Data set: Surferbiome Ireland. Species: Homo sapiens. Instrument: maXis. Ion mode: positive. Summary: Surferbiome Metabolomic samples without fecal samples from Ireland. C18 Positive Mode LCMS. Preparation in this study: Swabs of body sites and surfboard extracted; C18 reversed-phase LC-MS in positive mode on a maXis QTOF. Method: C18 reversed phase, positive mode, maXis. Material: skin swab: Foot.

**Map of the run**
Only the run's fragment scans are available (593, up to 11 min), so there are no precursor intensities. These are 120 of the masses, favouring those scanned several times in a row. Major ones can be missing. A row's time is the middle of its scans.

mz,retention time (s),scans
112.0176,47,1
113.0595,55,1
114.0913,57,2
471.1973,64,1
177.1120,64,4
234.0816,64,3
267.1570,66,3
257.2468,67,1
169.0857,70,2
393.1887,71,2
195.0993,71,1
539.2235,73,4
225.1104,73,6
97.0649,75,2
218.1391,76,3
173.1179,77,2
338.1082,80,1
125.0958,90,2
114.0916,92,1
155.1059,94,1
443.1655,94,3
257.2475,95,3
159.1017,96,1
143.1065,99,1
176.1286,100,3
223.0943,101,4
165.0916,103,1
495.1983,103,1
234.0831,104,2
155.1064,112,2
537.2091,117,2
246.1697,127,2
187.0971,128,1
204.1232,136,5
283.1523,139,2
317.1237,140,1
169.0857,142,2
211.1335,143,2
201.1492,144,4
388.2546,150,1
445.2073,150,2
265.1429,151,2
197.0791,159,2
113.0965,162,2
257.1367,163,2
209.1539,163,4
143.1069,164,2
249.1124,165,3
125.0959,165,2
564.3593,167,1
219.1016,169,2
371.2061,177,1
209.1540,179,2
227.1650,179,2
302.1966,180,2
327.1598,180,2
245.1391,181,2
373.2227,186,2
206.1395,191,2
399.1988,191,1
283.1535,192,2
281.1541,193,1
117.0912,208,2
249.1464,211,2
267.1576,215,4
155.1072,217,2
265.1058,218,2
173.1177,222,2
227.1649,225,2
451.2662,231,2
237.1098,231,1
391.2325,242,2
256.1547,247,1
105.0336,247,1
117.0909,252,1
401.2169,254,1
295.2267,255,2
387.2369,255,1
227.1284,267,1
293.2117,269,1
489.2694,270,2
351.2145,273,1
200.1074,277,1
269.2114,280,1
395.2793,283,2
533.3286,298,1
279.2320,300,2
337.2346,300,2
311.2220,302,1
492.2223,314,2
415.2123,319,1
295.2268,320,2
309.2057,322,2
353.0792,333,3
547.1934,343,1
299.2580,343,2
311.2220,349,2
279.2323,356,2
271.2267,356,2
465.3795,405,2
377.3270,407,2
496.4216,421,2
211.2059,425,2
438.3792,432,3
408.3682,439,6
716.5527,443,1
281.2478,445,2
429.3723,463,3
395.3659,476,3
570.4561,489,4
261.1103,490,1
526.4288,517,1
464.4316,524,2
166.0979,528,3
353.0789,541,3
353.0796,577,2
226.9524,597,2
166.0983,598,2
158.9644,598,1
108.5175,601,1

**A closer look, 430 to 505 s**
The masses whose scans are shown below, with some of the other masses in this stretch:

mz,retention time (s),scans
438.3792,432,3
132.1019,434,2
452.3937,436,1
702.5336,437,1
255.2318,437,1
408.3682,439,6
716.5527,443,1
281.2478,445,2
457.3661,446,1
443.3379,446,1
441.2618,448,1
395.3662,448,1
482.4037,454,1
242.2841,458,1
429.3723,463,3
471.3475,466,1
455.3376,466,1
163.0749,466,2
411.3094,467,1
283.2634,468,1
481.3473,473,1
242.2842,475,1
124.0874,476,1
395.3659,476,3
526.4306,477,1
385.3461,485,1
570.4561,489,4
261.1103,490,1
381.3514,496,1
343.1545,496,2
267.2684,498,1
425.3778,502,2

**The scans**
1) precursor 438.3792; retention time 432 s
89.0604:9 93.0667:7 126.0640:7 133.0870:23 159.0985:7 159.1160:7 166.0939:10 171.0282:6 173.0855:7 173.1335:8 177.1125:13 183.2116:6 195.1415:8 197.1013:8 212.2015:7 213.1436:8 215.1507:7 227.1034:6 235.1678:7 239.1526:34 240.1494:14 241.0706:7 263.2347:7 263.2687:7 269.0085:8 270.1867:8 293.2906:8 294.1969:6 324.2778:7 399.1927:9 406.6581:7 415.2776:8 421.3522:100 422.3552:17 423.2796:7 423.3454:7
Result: Mass differences fit NH3 to 421.3522. By mass alone: 173.1335 C13H17+, 159.1160 C12H15+, 89.0604 C4H9O2+.

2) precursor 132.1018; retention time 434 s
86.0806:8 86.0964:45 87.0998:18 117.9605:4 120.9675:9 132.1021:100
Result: Likely formula C6H13NO2 ([M+H]+, ion C6H14NO2+). Likely class: Carboxylic acids and derivatives.
Peak formulas, by exact mass: 132.1021 C6H14NO2+ precursor; 86.0964 C5H12N+ (CH2O2 lost)
Chance of each structure for C6H13NO2 [M+H]+: Leucine, CC(C)CC(N)C(=O)O, p=0.26; Isoleucine, CCC(C)C(N)C(=O)O, p=0.04; other, p=0.70

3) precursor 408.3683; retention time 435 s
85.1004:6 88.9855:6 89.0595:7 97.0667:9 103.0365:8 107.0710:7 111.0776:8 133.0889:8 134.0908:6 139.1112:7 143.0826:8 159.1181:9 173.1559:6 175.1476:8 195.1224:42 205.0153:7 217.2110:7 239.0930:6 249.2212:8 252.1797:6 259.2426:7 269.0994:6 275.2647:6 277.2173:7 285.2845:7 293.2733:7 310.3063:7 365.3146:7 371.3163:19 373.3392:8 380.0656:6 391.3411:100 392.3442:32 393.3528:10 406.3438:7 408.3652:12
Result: Tentative composition C22H50NO5+. A better scan would help confirm this.
Peak formulas, by exact mass: 408.3652 C22H50NO5+ precursor; 391.3411 C22H47O5+ (NH3 lost); 252.1797 C11H26NO5+; 195.1224 C8H19O5+; 175.1476 C13H19+; 139.1112 C9H15O+; 107.0710 C4H11O3+; 85.1004 C6H13+
Chance of each structure for C22H46O5 [M+NH4]+: 2-[2-[2-(2-tetradecoxyethoxy)ethoxy]ethoxy]ethanol, CCCCCCCCCCCCCCOCCOCCOCCOCCO, p=0.24; other, p=0.76

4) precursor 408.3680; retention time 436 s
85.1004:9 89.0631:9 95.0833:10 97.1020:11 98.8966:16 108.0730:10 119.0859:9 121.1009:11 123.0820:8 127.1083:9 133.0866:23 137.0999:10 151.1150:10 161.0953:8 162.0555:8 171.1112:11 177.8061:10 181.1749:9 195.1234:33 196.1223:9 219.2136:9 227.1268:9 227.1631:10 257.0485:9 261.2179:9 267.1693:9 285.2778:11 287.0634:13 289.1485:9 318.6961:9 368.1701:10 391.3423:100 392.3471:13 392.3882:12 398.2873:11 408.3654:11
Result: Tentative composition C22H50NO5+. A better scan would help confirm this.
Peak formulas, by exact mass: 408.3654 C22H50NO5+ precursor; 391.3423 C22H47O5+ (NH3 lost); 195.1234 C8H19O5+; 121.1009 C9H13+; 119.0859 C9H11+; 97.1020 C7H13+; 85.1004 C6H13+
Chance of each structure for C22H46O5 [M+NH4]+: 2-[2-[2-(2-tetradecoxyethoxy)ethoxy]ethoxy]ethanol, CCCCCCCCCCCCCCOCCOCCOCCOCCO, p=0.24; other, p=0.76

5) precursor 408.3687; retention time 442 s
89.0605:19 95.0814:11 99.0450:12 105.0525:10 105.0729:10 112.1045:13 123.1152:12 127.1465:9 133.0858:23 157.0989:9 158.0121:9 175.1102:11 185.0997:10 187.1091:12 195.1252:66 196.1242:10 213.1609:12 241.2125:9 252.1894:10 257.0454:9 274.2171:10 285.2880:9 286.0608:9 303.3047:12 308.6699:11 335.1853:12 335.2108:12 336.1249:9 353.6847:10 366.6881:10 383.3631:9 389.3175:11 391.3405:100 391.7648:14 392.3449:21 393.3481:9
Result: Tentative composition C22H50NO5+.

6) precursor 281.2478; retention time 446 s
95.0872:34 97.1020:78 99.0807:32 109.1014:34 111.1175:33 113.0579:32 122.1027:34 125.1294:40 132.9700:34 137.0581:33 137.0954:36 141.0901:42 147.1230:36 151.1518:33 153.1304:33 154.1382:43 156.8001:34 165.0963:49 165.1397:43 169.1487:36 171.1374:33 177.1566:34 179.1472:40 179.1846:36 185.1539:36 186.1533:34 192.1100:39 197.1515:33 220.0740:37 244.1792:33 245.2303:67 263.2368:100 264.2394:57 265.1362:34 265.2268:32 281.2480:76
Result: Ion formula C18H33O2+; adduct and structure open. Some main peaks are unassigned, so the spectrum may be mixed.

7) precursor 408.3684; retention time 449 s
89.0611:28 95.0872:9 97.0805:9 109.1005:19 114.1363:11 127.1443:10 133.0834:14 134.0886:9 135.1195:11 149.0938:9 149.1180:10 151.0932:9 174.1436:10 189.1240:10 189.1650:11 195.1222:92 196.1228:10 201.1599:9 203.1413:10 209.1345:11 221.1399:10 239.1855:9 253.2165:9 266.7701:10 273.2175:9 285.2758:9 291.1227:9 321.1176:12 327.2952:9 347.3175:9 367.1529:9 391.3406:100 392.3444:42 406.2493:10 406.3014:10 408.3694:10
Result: Tentative composition C22H50NO5+.
Peak formulas, by exact mass: 408.3694 C22H50NO5+ precursor; 391.3406 C22H47O5+ (NH3 lost); 347.3175 C20H43O4+ (C2H7NO lost); 195.1222 C8H19O5+; 149.1180 C7H17O3+; 109.1005 C8H13+
Chance of each structure for C22H46O5 [M+NH4]+: 2-[2-[2-(2-tetradecoxyethoxy)ethoxy]ethoxy]ethanol, CCCCCCCCCCCCCCOCCOCCOCCOCCO, p=0.38; other, p=0.62

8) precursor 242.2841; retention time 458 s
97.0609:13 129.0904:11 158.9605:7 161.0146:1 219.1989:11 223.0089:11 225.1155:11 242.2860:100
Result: Tentative composition C16H36N+.

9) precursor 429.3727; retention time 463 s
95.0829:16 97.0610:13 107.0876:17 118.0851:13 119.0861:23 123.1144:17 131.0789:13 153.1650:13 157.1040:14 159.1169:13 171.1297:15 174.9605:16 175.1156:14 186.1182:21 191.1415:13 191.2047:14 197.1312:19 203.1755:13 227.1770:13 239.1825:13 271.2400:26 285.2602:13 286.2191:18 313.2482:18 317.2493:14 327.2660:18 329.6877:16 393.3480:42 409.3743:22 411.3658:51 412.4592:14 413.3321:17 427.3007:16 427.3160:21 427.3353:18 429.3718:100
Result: Tentative composition C29H49O2+. A better scan would help confirm this. Some main peaks are unassigned, so the spectrum may be mixed.

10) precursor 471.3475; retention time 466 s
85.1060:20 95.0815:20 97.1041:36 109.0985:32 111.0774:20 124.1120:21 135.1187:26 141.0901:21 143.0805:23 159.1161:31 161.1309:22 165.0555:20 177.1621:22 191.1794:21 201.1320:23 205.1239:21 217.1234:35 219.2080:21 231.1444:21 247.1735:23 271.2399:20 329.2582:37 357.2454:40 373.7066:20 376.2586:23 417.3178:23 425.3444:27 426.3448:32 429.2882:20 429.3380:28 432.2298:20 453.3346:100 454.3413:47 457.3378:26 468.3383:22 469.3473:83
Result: Ion formula C30H47O4+; adduct and structure open. Some main peaks are unassigned, so the spectrum may be mixed.

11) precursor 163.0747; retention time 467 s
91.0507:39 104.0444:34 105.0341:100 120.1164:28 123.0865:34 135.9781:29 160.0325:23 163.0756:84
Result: Tentative composition C10H11O2+. A better scan would help confirm this.

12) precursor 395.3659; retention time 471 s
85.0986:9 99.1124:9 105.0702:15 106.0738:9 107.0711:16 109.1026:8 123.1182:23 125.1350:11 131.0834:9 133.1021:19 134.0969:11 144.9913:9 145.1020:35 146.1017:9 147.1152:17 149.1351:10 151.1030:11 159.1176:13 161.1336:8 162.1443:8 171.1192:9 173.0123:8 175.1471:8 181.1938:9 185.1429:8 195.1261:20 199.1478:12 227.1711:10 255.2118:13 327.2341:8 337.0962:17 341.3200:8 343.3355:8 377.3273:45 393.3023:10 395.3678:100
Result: By mass alone: 159.1176 C12H15+, 145.1020 C11H13+, 134.0969 C9H12N+, 133.1021 C10H13+, 107.0711 C4H11O3+, 105.0702 C8H9+.

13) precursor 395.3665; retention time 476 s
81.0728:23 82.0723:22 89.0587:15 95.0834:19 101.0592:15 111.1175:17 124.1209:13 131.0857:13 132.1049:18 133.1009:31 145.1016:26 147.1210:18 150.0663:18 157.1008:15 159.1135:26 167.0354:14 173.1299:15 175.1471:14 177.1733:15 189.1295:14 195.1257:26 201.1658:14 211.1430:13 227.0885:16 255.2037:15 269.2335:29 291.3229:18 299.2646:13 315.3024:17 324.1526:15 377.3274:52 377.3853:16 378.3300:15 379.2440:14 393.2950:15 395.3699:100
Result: By mass alone: 157.1008 C12H13+, 145.1016 C11H13+, 133.1009 C10H13+, 131.0857 C10H11+, 111.1175 C8H15+, 89.0587 C4H9O2+. Possible markers: 89.0587 (polyethylene glycol unit). Ranked ion formulas (unconfirmed): C24H47N2O2+, score 0.10.

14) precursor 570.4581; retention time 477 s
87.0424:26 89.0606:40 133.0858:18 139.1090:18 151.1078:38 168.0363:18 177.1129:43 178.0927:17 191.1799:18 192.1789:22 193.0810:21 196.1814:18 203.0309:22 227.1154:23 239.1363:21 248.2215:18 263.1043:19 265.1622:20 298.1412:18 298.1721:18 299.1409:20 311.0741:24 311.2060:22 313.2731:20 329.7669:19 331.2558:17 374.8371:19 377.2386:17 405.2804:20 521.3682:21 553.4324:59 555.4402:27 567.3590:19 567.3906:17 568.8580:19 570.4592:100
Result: Tentative composition C29H64NO9+. The call may need more than this one scan.

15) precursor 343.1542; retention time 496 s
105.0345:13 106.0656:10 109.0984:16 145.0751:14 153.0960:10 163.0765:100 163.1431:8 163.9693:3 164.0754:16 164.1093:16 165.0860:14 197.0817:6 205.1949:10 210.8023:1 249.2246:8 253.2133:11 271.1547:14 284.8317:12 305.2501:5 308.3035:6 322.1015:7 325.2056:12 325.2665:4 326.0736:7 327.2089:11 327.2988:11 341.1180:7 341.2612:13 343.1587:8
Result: Ion formula C20H23O5+; adduct and structure open. Some main peaks are unassigned, so the spectrum may be mixed.

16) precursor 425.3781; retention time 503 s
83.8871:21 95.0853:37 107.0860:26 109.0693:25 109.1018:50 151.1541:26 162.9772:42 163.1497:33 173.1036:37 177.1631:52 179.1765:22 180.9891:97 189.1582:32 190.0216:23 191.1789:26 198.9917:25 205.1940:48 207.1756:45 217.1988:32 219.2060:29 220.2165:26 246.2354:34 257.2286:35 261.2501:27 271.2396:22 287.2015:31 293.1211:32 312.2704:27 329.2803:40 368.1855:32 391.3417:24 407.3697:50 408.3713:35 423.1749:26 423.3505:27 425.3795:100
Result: Ion formula C30H49O+; adduct and structure open. Some main peaks are unassigned, so the spectrum may be mixed.

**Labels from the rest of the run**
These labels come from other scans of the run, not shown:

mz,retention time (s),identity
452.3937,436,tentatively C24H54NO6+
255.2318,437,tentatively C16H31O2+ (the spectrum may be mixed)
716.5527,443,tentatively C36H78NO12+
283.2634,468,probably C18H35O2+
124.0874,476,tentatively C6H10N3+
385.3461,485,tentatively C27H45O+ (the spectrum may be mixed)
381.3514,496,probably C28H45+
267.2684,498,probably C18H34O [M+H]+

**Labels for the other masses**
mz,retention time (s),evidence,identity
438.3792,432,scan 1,no label
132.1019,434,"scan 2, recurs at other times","probably C6H13NO2 [M+H]+ (perhaps background, or a peak's tail)"
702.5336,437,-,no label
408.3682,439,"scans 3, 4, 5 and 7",tentatively C22H50NO5+
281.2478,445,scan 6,probably C18H33O2+ (the spectrum may be mixed)
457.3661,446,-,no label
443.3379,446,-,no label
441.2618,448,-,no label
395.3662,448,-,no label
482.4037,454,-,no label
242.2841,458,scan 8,tentatively C16H36N+
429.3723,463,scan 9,tentatively C29H49O2+ (the spectrum may be mixed)
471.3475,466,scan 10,probably C30H47O4+ (the spectrum may be mixed)
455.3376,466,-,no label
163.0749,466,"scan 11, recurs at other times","tentatively C10H11O2+ (perhaps background, or a peak's tail)"
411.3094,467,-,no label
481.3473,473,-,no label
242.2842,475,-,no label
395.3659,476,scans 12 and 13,no label
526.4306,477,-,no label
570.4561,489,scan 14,tentatively C29H64NO9+
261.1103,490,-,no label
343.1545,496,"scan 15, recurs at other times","probably C20H23O5+ (the spectrum may be mixed) (perhaps background, or a peak's tail)"
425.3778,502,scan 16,probably C30H49O+ (the spectrum may be mixed)